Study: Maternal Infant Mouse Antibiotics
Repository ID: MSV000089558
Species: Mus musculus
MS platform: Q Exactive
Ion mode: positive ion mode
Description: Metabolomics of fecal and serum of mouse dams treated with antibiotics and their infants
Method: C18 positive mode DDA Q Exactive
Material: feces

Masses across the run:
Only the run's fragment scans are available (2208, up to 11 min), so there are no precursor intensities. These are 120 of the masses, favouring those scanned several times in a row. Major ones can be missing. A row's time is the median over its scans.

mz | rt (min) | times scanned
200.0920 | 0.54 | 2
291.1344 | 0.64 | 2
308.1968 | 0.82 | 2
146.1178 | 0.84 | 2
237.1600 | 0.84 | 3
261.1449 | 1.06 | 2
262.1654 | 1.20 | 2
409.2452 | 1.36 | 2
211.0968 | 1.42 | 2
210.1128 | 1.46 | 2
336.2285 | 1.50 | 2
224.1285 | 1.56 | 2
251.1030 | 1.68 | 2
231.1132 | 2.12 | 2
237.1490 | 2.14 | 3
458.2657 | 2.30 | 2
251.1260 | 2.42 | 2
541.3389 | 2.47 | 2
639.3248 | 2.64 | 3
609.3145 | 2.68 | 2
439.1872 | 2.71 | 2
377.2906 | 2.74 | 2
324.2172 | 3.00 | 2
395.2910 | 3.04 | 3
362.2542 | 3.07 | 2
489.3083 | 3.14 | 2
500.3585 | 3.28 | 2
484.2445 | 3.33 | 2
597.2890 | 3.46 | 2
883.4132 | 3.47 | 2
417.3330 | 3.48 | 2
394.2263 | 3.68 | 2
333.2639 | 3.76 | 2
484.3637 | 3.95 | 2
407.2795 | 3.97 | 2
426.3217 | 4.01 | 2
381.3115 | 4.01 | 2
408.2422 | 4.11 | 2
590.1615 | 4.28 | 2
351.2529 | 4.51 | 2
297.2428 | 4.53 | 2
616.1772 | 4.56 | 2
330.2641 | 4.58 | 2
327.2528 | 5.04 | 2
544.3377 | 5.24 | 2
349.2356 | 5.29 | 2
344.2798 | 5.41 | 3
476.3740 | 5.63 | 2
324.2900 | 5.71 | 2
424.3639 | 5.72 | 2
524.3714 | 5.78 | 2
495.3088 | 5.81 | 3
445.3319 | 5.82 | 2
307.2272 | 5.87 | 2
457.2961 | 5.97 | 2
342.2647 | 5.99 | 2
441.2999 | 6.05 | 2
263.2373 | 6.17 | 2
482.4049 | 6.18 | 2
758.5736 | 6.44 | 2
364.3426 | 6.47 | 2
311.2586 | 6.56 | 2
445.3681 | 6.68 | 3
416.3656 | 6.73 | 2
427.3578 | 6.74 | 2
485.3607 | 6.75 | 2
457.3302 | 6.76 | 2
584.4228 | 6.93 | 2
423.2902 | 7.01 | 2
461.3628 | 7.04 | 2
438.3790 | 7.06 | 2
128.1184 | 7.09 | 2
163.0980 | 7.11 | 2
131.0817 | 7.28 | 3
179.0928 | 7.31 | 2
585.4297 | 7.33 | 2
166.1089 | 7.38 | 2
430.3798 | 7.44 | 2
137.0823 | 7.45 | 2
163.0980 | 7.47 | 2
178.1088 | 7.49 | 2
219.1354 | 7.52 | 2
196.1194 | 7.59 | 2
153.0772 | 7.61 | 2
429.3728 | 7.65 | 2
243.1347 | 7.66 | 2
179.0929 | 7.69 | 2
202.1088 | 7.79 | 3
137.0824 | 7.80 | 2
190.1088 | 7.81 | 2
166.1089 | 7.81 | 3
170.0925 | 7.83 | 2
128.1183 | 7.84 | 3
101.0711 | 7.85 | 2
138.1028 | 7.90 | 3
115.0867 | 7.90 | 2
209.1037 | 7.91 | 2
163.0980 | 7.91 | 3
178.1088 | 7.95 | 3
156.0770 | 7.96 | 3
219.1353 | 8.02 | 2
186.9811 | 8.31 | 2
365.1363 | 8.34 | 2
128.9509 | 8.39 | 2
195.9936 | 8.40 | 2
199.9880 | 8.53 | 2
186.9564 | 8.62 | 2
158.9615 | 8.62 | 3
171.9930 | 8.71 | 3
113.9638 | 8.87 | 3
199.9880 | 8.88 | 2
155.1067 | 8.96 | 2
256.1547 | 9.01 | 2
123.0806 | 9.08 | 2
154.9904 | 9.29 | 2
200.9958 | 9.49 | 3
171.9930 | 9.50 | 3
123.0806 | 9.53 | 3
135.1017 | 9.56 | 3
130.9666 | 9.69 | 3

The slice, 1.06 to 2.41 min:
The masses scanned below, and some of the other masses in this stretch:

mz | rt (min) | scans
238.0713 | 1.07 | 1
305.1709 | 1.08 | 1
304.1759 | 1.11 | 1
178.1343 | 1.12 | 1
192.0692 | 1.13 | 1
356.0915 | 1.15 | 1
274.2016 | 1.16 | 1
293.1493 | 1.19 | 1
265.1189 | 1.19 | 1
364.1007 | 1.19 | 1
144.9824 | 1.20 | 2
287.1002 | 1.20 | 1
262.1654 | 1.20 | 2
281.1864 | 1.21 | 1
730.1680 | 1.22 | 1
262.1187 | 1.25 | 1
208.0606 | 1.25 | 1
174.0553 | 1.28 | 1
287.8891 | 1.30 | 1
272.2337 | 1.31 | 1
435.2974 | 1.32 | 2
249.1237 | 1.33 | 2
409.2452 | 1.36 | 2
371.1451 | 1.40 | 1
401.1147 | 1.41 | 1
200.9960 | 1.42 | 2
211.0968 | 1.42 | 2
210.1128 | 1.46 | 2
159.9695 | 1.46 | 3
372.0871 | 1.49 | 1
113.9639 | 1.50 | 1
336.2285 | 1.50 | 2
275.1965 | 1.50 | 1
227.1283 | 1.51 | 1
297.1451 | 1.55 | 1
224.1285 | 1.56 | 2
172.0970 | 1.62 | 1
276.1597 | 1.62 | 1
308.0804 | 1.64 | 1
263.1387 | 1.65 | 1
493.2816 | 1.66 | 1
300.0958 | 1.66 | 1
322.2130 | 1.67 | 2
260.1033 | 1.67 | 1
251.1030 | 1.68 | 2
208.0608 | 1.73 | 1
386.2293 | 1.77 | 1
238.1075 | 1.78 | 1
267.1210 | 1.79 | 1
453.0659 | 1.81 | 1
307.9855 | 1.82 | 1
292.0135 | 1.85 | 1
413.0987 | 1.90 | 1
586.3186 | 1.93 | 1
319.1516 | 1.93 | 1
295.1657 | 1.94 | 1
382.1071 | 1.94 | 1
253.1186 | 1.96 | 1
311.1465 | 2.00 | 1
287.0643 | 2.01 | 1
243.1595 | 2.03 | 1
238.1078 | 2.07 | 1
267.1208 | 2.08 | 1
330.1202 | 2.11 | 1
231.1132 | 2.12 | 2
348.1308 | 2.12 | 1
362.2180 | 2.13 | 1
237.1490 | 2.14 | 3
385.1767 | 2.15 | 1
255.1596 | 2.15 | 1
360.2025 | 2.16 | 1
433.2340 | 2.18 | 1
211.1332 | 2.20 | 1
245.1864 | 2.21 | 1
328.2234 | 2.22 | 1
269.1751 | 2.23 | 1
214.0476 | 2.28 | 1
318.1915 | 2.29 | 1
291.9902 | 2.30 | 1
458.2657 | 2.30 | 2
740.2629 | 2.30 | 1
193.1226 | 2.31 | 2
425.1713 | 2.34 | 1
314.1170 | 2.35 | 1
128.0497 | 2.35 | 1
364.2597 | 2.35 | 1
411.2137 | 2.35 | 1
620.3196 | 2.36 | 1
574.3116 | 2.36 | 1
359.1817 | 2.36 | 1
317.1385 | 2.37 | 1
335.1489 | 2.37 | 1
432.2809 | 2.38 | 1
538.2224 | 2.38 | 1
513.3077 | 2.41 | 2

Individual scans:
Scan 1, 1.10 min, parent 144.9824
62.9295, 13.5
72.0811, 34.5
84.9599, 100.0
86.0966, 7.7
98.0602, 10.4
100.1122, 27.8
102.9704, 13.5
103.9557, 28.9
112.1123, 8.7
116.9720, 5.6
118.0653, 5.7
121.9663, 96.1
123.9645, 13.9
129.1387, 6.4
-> Reads as inorganic or metal-containing ion. Estimated probability 0.80.

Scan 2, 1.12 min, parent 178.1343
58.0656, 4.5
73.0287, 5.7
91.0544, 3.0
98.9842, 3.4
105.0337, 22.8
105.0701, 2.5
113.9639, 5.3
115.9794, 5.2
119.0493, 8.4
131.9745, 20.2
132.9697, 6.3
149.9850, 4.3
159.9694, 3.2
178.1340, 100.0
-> Best ion formula, uncertain: C10H16N3+. This spectrum alone may not be enough to confirm it.

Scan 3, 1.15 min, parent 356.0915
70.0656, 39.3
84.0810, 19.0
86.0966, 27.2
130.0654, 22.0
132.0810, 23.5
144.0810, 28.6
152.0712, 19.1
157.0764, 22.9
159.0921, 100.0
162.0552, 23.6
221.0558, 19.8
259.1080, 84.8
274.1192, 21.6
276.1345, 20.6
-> Likely formula C14H17N3O6S ([M+H]+, ion C14H18N3O6S+). Estimated probability 0.80. Class: Carboxylic acids and derivatives.
Ranked candidates for C14H17N3O6S [M+H]+: NC(Cc1c[nH]c2ccccc12)C(=O)NC(CS(=O)(=O)O)C(=O)O (in silico), p=17%; none of these, p=83%
Peak formulas, by exact mass: 70.0656: C4H8N+; 84.0810: C5H10N+; 86.0966: C5H12N+; 130.0654: C9H8N+; 132.0810: C9H10N+; 144.0810: C10H10N+; 152.0712: C8H10NO2+; 157.0764: C10H9N2+; 159.0921: C10H11N2+; 162.0552: C9H8NO2+; 221.0558: C10H9N2O4+; 259.1080: C14H15N2O3+; 274.1192: C14H16N3O3+; 276.1345: C14H18N3O3+

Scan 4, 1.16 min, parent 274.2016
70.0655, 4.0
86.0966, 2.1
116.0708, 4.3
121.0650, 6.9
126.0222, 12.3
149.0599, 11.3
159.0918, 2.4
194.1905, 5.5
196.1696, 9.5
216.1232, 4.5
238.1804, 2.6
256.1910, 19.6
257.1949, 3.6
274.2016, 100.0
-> Likely formula C14H27NO4 ([M+H]+, ion C14H28NO4+). Estimated probability 0.79.
Ranked candidates for C14H27NO4 [M+H]+: CC1NC(CCCCCC(O)CC(=O)O)CCC1O (in silico), p=12%; CCCC(O)CC1CCCC(CC(O)CC(=O)O)N1 (in silico), p=3%; none of these, p=85%
Peak formulas, by exact mass: 70.0655: C4H8N+; 86.0966: C5H12N+; 116.0708: C5H10NO2+; 121.0650: C8H9O+; 149.0599: C9H9O2+; 194.1905: C13H24N+; 196.1696: C12H22NO+; 216.1232: C10H18NO4+; 238.1804: C14H24NO2+; 256.1910: C14H26NO3+; 274.2016: C14H28NO4+ (precursor)

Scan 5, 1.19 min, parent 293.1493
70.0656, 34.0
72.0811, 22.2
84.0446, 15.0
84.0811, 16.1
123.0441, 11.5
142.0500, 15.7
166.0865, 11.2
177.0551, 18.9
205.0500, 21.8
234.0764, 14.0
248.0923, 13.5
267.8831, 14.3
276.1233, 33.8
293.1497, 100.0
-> Precursor loses NH3 to 276.1233, C2H7N to 248.0923, C3H9N to 234.0764. Formula candidates: C15H21N2O4+ 0.85. Assuming C15H21N2O4+: assigned ions: 276.1233 C15H18NO4+, 248.0923 C13H14NO4+, 234.0764 C12H12NO4+, 205.0500 C11H9O4+, 177.0551 C10H9O3+, 166.0865 C9H12NO2+, 142.0500 C6H8NO3+, 123.0441 C7H7O2+, 84.0811 C5H10N+, 84.0446 C4H6NO+, 72.0811 C4H10N+, 70.0656 C4H8N+. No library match.

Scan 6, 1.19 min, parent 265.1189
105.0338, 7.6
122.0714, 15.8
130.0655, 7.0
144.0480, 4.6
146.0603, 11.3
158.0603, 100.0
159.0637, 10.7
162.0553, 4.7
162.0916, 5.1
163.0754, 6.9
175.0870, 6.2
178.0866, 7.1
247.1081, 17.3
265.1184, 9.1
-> Composition C13H17N2O4+; not identified further. This scan alone may not settle the call. Estimated probability 0.96.
Peak formulas, by exact mass: 105.0338: C7H5O+; 130.0655: C9H8N+; 146.0603: C9H8NO+; 158.0603: C10H8NO+; 162.0553: C9H8NO2+; 162.0916: C10H12NO+; 163.0754: C10H11O2+; 175.0870: C10H11N2O+; 178.0866: C10H12NO2+; 247.1081: C13H15N2O3+; 265.1184: C13H17N2O4+ (precursor)

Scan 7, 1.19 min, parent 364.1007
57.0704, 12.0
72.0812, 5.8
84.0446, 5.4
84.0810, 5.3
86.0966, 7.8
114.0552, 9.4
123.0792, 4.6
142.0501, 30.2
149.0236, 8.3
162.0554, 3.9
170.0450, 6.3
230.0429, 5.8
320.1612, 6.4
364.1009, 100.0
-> Small ions: 170.0450 C7H8NO4+, 142.0501 C6H8NO3+, 114.0552 C5H8NO2+, 86.0966 C5H12N+, 84.0810 C5H10N+, 84.0446 C4H6NO+, 72.0812 C4H10N+, 57.0704 C4H9+. Formula candidates: C15H19NNaO8+ 0.24. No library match.

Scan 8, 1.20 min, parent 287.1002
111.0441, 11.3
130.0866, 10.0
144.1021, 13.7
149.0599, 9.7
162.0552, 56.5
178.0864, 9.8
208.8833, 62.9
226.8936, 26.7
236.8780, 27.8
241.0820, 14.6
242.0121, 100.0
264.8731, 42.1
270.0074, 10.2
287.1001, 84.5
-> Likely formula C13H16N2O4 ([M+Na]+, ion C13H16N2NaO4+). Much of the strong signal is not assigned to this ion.

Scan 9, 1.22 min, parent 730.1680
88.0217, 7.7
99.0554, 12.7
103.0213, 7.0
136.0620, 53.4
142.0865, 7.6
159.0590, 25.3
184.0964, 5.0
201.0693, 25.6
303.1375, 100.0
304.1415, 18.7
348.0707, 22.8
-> Likely 3'-dephospho-acetyl-coenzyme A, CC(=O)SCCNC(=O)CCNC(=O)C(O)C(C)(C)COP(=O)(O)OP(=O)(O)OCC1OC(n2cnc3c(N)ncnc32)C(O)C1O (C23H37N7O14P2S, [M+H]+). Estimated probability 0.70. Class: Fatty Acyls.
Ranked candidates for C23H37N7O14P2S [M+H]+: 3'-dephospho-acetyl-coenzyme A, CC(=O)SCCNC(=O)CCNC(=O)C(O)C(C)(C)COP(=O)(O)OP(=O)(O)OCC1OC(n2cnc3c(N)ncnc32)C(O)C1O, p=70%; none of these, p=30%
Peak formulas, by exact mass: 88.0217: C3H6NS+; 99.0554: C4H7N2O+; 103.0213: C4H7OS+ from *CCSC(C)=O; 136.0620: C5H6N5+ protonated adenine; 142.0865: C7H12NO2+; 159.0590: C6H11N2OS+

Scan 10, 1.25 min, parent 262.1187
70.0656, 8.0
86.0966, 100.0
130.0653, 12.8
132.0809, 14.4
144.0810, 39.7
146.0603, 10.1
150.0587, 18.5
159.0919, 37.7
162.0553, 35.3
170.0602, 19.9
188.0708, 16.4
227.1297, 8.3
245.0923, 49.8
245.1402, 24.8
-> Likely Trp-gly, NC(Cc1c[nH]c2ccccc12)C(=O)NCC(=O)O or a close isomer (C13H15N3O3, [M+H]+). Estimated probability 0.74. Class: Carboxylic acids and derivatives.
Peak formulas, by exact mass: 70.0656: C4H8N+; 86.0966: C5H12N+; 130.0653: C9H8N+; 132.0809: C9H10N+; 144.0810: C10H10N+; 146.0603: C9H8NO+; 159.0919: C10H11N2+; 162.0553: C9H8NO2+; 170.0602: C11H8NO+; 188.0708: C11H10NO2+; 245.0923: C13H13N2O3+

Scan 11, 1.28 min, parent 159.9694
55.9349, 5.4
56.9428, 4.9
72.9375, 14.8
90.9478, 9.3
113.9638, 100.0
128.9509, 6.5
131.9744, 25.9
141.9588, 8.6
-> Reads as inorganic or metal-containing ion. Estimated probability 0.80.

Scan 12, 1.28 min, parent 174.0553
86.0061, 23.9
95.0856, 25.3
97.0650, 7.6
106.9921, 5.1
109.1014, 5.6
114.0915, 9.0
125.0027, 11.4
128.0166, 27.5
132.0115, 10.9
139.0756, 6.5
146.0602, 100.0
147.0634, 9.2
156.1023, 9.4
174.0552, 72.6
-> Likely formula C10H7NO2 ([M+H]+, ion C10H8NO2+). Estimated probability 0.87.
Ranked candidates for C10H7NO2 [M+H]+: 2-quinolinecarboxylic acid, O=C(O)c1ccc2ccccc2n1, p=21%; none of these, p=79%
Peak formulas, by exact mass: 146.0602: C9H8NO+; 174.0552: C10H8NO2+ (precursor)

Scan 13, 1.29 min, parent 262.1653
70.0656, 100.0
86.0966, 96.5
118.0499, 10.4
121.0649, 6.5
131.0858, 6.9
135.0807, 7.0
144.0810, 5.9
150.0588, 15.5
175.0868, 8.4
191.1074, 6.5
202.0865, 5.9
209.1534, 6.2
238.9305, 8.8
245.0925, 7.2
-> Likely formula C12H23NO5 ([M+H]+, ion C12H24NO5+). Estimated probability 0.88. Class: Carboxylic acids and derivatives. This scan alone may not settle the call.
Ranked candidates for C12H23NO5 [M+H]+: CC(C)CC(NC(=O)C(O)C(C)(C)CO)C(=O)O, p=11%; CCC(C)C(NC(=O)C(O)C(C)(C)CO)C(=O)O (in silico), p=4%; none of these, p=85%
Peak formulas, by exact mass: 70.0656: C4H8N+; 86.0966: C5H12N+; 118.0499: C4H8NO3+; 121.0649: C8H9O+; 131.0858: C10H11+; 135.0807: C9H11O+; 144.0810: C10H10N+; 191.1074: C12H15O2+

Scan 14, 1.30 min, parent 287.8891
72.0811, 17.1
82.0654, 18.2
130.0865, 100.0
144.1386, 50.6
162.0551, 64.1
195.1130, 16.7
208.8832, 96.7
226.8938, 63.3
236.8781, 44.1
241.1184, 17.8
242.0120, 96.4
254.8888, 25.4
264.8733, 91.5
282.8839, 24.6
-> Reads as inorganic or metal-containing ion. Estimated probability 0.80.

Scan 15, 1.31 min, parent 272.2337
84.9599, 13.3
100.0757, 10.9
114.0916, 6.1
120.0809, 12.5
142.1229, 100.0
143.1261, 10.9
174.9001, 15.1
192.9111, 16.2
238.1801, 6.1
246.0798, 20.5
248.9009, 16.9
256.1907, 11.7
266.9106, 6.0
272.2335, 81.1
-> Best ion formula, uncertain: C14H30N3O2+. This scan alone may not settle the call. Estimated probability 0.75.
Peak formulas, by exact mass: 100.0757: C5H10NO+; 114.0916: C6H12NO+; 120.0809: C8H10N+; 142.1229: C8H16NO+; 272.2335: C14H30N3O2+ (precursor)

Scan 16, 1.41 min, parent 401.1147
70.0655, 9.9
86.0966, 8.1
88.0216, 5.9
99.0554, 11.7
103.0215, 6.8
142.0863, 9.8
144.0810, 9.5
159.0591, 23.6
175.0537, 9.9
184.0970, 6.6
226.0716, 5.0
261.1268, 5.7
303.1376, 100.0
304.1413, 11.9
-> [M+H]+ of C13H25N2O8PS; best candidate, uncertain: S-acetylphosphopantotheine, CC(=O)SCCNC(=O)CCNC(=O)C(O)C(C)(C)COP(=O)(O)O. Estimated probability 0.66. Class: Carboxylic acids and derivatives.
Ranked candidates for C13H25N2O8PS [M+H]+: S-acetylphosphopantotheine, CC(=O)SCCNC(=O)CCNC(=O)C(O)C(C)(C)COP(=O)(O)O, p=66%; none of these, p=34%
Peak formulas, by exact mass: 70.0655: C4H8N+; 86.0966: C5H12N+; 88.0216: C3H6NS+; 99.0554: C4H7N2O+; 103.0215: C4H7OS+; 142.0863: C7H12NO2+; 144.0810: C10H10N+; 159.0591: C6H11N2OS+; 175.0537: C6H11N2O2S+; 184.0970: C9H14NO3+; 226.0716: C10H12NO5+; 261.1268: C11H21N2O3S+; 303.1376: C13H23N2O4S+

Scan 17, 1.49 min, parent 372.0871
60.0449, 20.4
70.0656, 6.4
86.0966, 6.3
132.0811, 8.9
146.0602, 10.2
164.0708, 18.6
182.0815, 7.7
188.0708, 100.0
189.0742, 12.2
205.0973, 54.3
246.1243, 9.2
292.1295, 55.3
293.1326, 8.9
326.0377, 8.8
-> Likely formula C14H17N3O7S ([M+H]+, ion C14H18N3O7S+). Estimated probability 0.95. Class: Carboxylic acids and derivatives.
Ranked candidates for C14H17N3O7S [M+H]+: NC(COS(=O)(=O)O)C(=O)NC(Cc1c[nH]c2ccccc12)C(=O)O (in silico), p=21%; none of these, p=79%
Peak formulas, by exact mass: 60.0449: C2H6NO+; 70.0656: C4H8N+; 86.0966: C5H12N+; 132.0811: C9H10N+; 146.0602: C9H8NO+; 164.0708: C9H10NO2+; 182.0815: C9H12NO3+; 188.0708: C11H10NO2+; 205.0973: C11H13N2O2+; 246.1243: C13H16N3O2+; 292.1295: C14H18N3O4+

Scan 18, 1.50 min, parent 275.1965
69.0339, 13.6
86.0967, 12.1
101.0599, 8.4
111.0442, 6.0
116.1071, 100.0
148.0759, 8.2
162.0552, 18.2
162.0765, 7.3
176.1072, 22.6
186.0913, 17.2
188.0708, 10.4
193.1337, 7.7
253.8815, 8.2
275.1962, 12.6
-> Best ion formula, uncertain: C13H27N2O4+. Estimated probability 0.76. Class: Carboxylic acids and derivatives.
Peak formulas, by exact mass: 69.0339: C4H5O+; 86.0967: C5H12N+; 101.0599: C5H9O2+; 111.0442: C6H7O2+; 116.1071: C6H14NO+; 148.0759: C9H10NO+; 162.0765: C6H12NO4+; 176.1072: C11H14NO+; 193.1337: C11H17N2O+; 275.1962: C13H27N2O4+ (precursor)

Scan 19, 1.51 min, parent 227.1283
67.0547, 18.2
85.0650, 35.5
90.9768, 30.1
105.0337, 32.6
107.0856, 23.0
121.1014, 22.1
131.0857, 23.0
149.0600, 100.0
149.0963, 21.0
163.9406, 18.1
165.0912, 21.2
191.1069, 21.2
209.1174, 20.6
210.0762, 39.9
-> Likely formula C12H18O4 ([M+H]+, ion C12H19O4+). Estimated probability 0.96.
Ranked candidates for C12H18O4 [M+H]+: 12-hydroxyjasmonic acid, O=C(O)CC1CCC(=O)C1CC=CCCO, p=9%; Dendrodolide F, CC1CC=CC(O)CC=CC(O)CC(=O)O1, p=4%; [(2E,6E)-8-acetyloxyocta-2,6-dienyl] acetate, CC(=O)OCC=CCCC=CCOC(C)=O, p=3%; none of these, p=84%
Peak formulas, by exact mass: 67.0547: C5H7+; 85.0650: C5H9O+; 105.0337: C7H5O+; 107.0856: C8H11+; 131.0857: C10H11+; 149.0600: C9H9O2+; 149.0963: C10H13O+; 165.0912: C10H13O2+; 191.1069: C12H15O2+; 209.1174: C12H17O3+

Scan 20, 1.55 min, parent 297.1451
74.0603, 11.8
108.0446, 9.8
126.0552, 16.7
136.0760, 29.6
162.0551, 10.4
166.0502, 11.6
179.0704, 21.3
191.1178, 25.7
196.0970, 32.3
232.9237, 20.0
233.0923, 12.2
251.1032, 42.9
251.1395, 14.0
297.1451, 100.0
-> Likely formula C14H20N2O5 ([M+H]+, ion C14H21N2O5+). Estimated probability 0.93. Class: Carboxylic acids and derivatives.
Peak formulas, by exact mass: 74.0603: C3H8NO+; 108.0446: C6H6NO+; 126.0552: C6H8NO2+; 136.0760: C8H10NO+; 162.0551: C9H8NO2+; 166.0502: C8H8NO3+; 179.0704: C10H11O3+; 191.1178: C11H15N2O+; 196.0970: C10H14NO3+; 233.0923: C12H13N2O3+; 251.1032: C12H15N2O4+; 251.1395: C13H19N2O3+; 297.1451: C14H21N2O5+ (precursor)

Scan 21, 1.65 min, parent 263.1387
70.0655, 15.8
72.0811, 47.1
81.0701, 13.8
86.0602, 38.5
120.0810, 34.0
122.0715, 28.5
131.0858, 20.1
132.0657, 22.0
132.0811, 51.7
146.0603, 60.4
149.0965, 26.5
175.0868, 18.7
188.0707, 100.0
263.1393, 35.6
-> Formula candidates: C14H19N2O3+ 0.75. Assuming C14H19N2O3+: assigned ions: 188.0707 C11H10NO2+, 175.0868 C10H11N2O+, 149.0965 C10H13O+, 146.0603 C9H8NO+, 132.0811 C9H10N+, 132.0657 C5H10NO3+, 131.0858 C10H11+, 120.0810 C8H10N+, 86.0602 C4H8NO+, 81.0701 C6H9+, 72.0811 C4H10N+, 70.0655 C4H8N+. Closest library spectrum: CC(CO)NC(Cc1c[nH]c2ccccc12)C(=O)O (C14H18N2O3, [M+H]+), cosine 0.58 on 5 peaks; too weak to name it.

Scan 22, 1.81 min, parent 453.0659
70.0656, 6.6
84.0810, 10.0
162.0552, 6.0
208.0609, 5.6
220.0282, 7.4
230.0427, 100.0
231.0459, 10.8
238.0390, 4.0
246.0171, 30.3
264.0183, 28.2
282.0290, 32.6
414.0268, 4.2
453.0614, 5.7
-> Small ions: 84.0810 C5H10N+, 70.0656 C4H8N+. Formula candidates: C13H18N4O12P+ 0.44. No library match.

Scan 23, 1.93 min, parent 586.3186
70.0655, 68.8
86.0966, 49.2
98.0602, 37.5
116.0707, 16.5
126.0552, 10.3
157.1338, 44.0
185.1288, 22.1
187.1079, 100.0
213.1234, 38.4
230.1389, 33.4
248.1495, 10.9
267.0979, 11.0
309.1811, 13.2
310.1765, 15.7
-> Small ions: 157.1338 C8H17N2O+, 126.0552 C6H8NO2+, 116.0707 C5H10NO2+, 98.0602 C5H8NO+, 86.0966 C5H12N+, 70.0655 C4H8N+. Formula: undetermined. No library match.

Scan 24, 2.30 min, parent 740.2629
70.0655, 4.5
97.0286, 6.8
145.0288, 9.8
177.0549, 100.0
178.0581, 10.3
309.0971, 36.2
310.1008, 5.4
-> Likely formula C30H42O20 ([M+NH4]+, ion C30H46NO20+). Estimated probability 0.98. Class: Cinnamic acids and derivatives.
Ranked candidates for C30H42O20 [M+NH4]+: COc1cc(C=CC(=O)OCC2OC(OC3C(O)COC(OC4COC(OC5COC(O)C(O)C5O)C(O)C4O)C3O)C(O)C2O)ccc1O, p=9%; COc1cc(C=CC(=O)OCC2OC(OC3C(O)COC(OC4COC(O)C(O)C4O)C3O)C(OC3OCC(O)C(O)C3O)C2O)ccc1O, p=7%; COc1cc(C=CC(=O)OCC2OC(OC3C(OC4OCC(O)C(O)C4O)COC(OC(CO)C(O)C(O)C=O)C3O)C(O)C2O)ccc1O, p=4%; none of these, p=80%
Peak formulas, by exact mass: 97.0286: C5H5O2+; 145.0288: C9H5O2+; 177.0549: C10H9O3+; 309.0971: C15H17O7+

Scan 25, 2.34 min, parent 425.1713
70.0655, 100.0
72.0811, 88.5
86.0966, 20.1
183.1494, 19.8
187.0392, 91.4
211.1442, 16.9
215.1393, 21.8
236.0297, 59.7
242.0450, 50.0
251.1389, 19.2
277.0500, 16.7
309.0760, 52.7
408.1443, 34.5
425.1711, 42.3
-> Level 4: C23H25N2O6+.
Peak formulas, by exact mass: 70.0655: C4H8N+; 72.0811: C4H10N+; 86.0966: C5H12N+; 187.0392: C11H7O3+; 211.1442: C11H19N2O2+; 242.0450: C13H8NO4+; 251.1389: C13H19N2O3+; 277.0500: C17H9O4+; 309.0760: C18H13O5+; 408.1443: C23H22NO6+; 425.1711: C23H25N2O6+ (precursor)

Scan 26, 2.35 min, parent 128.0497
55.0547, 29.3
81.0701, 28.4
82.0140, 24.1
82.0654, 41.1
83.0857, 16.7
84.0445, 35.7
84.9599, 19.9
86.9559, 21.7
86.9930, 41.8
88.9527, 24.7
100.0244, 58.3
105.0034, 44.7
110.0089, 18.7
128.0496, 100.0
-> Best ion formula, uncertain: C9H6N+. This ion alone may not settle the call. Much of the strong signal is not assigned to this ion.

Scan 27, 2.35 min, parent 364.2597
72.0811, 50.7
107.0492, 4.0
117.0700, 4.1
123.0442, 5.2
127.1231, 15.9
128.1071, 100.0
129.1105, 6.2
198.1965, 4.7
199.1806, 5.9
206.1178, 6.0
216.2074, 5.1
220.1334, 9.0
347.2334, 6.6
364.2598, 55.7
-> Likely formula C20H33N3O3 ([M+H]+, ion C20H34N3O3+). Estimated probability 0.72.
Peak formulas, by exact mass: 72.0811: C4H10N+; 107.0492: C7H7O+; 117.0700: C9H9+; 123.0442: C7H7O2+; 127.1231: C7H15N2+; 128.1071: C7H14NO+; 198.1965: C11H24N3+; 199.1806: C11H23N2O+; 206.1178: C12H16NO2+; 216.2074: C11H26N3O+; 220.1334: C13H18NO2+; 347.2334: C20H31N2O3+; 364.2598: C20H34N3O3+ (precursor)

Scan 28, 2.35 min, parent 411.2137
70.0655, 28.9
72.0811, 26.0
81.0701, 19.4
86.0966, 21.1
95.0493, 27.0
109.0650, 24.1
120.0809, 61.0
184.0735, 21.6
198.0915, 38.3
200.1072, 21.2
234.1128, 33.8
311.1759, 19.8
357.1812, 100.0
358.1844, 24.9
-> Likely formula C20H30N2O7 ([M+H]+, ion C20H31N2O7+). Estimated probability 0.75. Class: Carboxylic acids and derivatives.
Peak formulas, by exact mass: 70.0655: C4H8N+; 72.0811: C4H10N+; 81.0701: C6H9+; 86.0966: C5H12N+; 95.0493: C6H7O+; 109.0650: C7H9O+; 120.0809: C8H10N+; 198.0915: C13H12NO+; 200.1072: C13H14NO+; 234.1128: C13H16NO3+; 311.1759: C19H23N2O2+; 357.1812: C20H25N2O4+

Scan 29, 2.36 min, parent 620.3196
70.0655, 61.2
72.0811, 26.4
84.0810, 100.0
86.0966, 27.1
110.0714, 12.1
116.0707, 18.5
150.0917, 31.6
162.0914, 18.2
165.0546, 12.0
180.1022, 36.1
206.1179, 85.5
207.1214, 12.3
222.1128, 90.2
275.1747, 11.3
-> Likely trp-pro, NC(Cc1c[nH]c2ccccc12)C(=O)N1CCCC1C(=O)O or a close isomer (C16H19N3O3, [2M+NH4]+). Estimated probability 0.78. Class: Carboxylic acids and derivatives. This ion alone may not settle the call.
Peak formulas, by exact mass: 70.0655: C4H8N+; 72.0811: C4H10N+; 84.0810: C5H10N+; 86.0966: C5H12N+; 110.0714: C5H8N3+; 116.0707: C5H10NO2+; 150.0917: C9H12NO+; 162.0914: C10H12NO+; 165.0546: C9H9O3+; 180.1022: C10H14NO2+; 206.1179: C12H16NO2+; 222.1128: C12H16NO3+; 275.1747: C14H21N5O+•

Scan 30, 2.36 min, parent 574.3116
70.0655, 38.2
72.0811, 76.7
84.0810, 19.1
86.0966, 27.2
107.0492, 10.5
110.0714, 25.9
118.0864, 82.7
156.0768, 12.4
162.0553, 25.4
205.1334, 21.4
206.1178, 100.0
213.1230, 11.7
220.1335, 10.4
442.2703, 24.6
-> Precursor loses C5H8O4 to 442.2703. Small ions: 156.0768 C6H10N3O2+, 118.0864 C5H12NO2+, 110.0714 C5H8N3+, 107.0492 C7H7O+, 86.0966 C5H12N+, 84.0810 C5H10N+, 72.0811 C4H10N+, 70.0655 C4H8N+. Formula: undetermined. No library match.

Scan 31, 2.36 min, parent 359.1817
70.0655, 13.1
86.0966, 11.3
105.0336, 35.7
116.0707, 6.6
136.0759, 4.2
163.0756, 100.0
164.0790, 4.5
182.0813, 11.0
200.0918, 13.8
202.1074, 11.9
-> Best formula C16H26N2O7 as [M+H]+; not identified further.
Peak formulas, by exact mass: 70.0655: C4H8N+; 86.0966: C5H12N+; 105.0336: C7H5O+; 116.0707: C5H10NO2+; 136.0759: C8H10NO+; 163.0756: C10H11O2+; 182.0813: C9H12NO3+; 200.0918: C9H14NO4+; 202.1074: C9H16NO4+

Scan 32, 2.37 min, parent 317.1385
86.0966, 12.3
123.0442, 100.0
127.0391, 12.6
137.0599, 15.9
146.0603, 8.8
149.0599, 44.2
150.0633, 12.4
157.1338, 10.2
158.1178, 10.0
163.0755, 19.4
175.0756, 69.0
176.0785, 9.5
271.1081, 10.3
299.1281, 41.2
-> Precursor loses H2O to 299.1281. Small ions: 158.1178 C8H16NO2+, 157.1338 C8H17N2O+, 137.0599 C8H9O2+, 127.0391 C6H7O3+, 123.0442 C7H7O2+, 86.0966 C5H12N+. Formula candidates: C12H22N4O4P+ 0.21. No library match.

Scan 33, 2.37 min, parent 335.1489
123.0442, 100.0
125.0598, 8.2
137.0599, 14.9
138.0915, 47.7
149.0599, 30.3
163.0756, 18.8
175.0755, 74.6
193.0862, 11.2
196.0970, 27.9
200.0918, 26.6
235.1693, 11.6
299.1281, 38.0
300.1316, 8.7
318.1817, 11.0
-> Likely formula C18H22O6 ([M+H]+, ion C18H23O6+). Estimated probability 0.76.
Ranked candidates for C18H22O6 [M+H]+: OCC(Cc1cc(O)cc(O)c1)C(CO)Cc1cc(O)cc(O)c1 (in silico), p=12%; OCC(Cc1ccc(O)c(O)c1)C(CO)Cc1ccc(O)c(O)c1, p=7%; none of these, p=81%
Peak formulas, by exact mass: 123.0442: C7H7O2+; 125.0598: C7H9O2+; 137.0599: C8H9O2+; 149.0599: C9H9O2+; 163.0756: C10H11O2+; 175.0755: C11H11O2+; 193.0862: C11H13O3+; 235.1693: C15H23O2+; 299.1281: C18H19O4+

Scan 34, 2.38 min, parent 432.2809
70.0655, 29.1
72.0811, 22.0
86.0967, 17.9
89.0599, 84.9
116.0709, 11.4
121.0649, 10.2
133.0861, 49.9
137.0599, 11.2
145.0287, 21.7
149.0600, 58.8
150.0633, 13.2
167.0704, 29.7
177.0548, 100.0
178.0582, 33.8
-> Composition C18H42NO10+; not identified further. Estimated probability 0.92. Class: Organooxygen compounds.
Peak formulas, by exact mass: 89.0599: C4H9O2+; 121.0649: C8H9O+; 133.0861: C6H13O3+; 137.0599: C8H9O2+; 145.0287: C9H5O2+; 149.0600: C9H9O2+; 167.0704: C9H11O3+; 177.0548: C10H9O3+

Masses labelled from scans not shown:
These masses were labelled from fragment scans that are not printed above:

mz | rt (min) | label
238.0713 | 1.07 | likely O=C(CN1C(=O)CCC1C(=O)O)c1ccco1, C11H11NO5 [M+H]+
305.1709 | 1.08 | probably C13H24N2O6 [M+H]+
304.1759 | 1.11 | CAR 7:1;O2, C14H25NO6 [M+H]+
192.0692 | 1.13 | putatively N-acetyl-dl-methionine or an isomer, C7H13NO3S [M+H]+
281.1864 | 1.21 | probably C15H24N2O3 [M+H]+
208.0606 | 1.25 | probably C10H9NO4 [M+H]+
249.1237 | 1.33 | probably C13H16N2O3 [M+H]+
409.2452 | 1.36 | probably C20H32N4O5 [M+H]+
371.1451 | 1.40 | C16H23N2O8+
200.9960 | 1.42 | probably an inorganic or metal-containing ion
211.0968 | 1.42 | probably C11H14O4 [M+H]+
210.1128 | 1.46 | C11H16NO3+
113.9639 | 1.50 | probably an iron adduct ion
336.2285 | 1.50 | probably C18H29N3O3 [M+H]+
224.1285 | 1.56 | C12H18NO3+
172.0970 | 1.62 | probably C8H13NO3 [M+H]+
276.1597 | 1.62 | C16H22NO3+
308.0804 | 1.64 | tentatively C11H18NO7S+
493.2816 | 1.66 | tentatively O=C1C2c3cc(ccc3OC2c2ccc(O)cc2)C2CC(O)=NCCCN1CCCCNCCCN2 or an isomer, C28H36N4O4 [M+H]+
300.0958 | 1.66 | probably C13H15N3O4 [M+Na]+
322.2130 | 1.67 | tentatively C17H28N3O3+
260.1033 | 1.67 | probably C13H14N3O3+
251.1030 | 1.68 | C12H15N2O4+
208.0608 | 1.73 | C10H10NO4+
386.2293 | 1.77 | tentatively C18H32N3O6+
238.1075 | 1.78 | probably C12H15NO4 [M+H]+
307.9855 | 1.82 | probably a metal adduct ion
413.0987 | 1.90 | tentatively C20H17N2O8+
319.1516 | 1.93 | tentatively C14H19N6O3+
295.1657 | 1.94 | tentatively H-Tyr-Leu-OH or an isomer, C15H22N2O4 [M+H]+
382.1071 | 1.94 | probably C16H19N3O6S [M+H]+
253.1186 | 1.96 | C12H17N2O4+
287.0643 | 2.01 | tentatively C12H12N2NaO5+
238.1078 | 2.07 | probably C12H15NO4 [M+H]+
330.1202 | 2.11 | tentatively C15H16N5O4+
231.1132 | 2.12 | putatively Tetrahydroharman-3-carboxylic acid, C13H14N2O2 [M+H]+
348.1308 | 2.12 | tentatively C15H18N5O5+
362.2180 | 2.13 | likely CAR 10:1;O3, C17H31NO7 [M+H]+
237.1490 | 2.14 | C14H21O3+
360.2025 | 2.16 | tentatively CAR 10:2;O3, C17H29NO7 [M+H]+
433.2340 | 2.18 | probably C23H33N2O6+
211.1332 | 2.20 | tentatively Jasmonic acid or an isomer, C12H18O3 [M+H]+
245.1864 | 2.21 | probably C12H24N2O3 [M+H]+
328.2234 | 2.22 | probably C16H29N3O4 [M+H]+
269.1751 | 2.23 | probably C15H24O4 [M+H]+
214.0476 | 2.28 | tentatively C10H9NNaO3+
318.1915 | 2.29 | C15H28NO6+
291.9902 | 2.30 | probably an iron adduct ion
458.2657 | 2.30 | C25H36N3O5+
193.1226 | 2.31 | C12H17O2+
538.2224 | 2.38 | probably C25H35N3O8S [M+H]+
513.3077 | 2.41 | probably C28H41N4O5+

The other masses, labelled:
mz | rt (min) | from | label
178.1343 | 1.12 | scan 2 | tentatively C10H16N3+
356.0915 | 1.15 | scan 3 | probably C14H17N3O6S [M+H]+
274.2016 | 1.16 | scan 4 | probably C14H27NO4 [M+H]+
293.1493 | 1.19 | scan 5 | unknown
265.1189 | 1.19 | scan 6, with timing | probably [M+H]+ of the molecule that gives 287.1002 (C13H16N2O4)
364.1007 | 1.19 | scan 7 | unknown
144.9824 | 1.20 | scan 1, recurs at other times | probably an inorganic or metal-containing ion (perhaps background, or a peak's tail)
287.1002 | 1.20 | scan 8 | probably C13H16N2O4 [M+Na]+ (the spectrum may be mixed)
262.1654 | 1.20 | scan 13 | probably C12H23NO5 [M+H]+
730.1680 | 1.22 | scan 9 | likely 3'-dephospho-acetyl-coenzyme A, C23H37N7O14P2S [M+H]+
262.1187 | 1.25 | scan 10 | likely Trp-gly or an isomer, C13H15N3O3 [M+H]+
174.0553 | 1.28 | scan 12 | probably C10H7NO2 [M+H]+
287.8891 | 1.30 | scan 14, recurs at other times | probably an inorganic or metal-containing ion (perhaps background, or a peak's tail)
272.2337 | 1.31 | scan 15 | tentatively C14H30N3O2+
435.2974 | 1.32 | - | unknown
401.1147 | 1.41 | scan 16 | tentatively S-acetylphosphopantotheine, C13H25N2O8PS [M+H]+
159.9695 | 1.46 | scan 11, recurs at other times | probably an inorganic or metal-containing ion (perhaps background, or a peak's tail)
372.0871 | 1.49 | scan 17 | probably C14H17N3O7S [M+H]+
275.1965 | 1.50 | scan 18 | tentatively C13H27N2O4+
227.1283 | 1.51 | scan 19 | probably C12H18O4 [M+H]+
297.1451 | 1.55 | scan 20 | probably C14H20N2O5 [M+H]+
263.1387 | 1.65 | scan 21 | unknown
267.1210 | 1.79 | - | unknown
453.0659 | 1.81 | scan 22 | unknown
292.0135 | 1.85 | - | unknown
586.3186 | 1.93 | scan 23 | unknown
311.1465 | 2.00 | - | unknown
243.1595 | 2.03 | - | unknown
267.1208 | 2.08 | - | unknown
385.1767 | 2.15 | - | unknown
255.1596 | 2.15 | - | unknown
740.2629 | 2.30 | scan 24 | probably C30H42O20 [M+NH4]+
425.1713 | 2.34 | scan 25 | C23H25N2O6+
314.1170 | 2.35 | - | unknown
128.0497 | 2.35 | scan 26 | tentatively C9H6N+ (the spectrum may be mixed)
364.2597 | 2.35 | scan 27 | probably C20H33N3O3 [M+H]+
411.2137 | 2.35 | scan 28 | probably C20H30N2O7 [M+H]+
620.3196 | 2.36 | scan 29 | likely trp-pro or an isomer, C16H19N3O3 [2M+NH4]+
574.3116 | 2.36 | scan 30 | unknown
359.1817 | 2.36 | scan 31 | probably C16H26N2O7 [M+H]+
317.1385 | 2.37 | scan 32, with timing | probably [M+H-H2O]+ of the molecule that gives 335.1489 (C18H22O6)
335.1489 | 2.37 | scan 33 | probably C18H22O6 [M+H]+
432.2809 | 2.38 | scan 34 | C18H42NO10+

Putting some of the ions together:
- At 1.20 min, 2 masses probably come from one molecule, C13H16N2O4: 287.1002 [M+Na]+ and 265.1189 [M+H]+.
- At 2.37 min, 2 masses probably come from one molecule, C18H22O6: 335.1489 [M+H]+ and 317.1385 [M+H-H2O]+.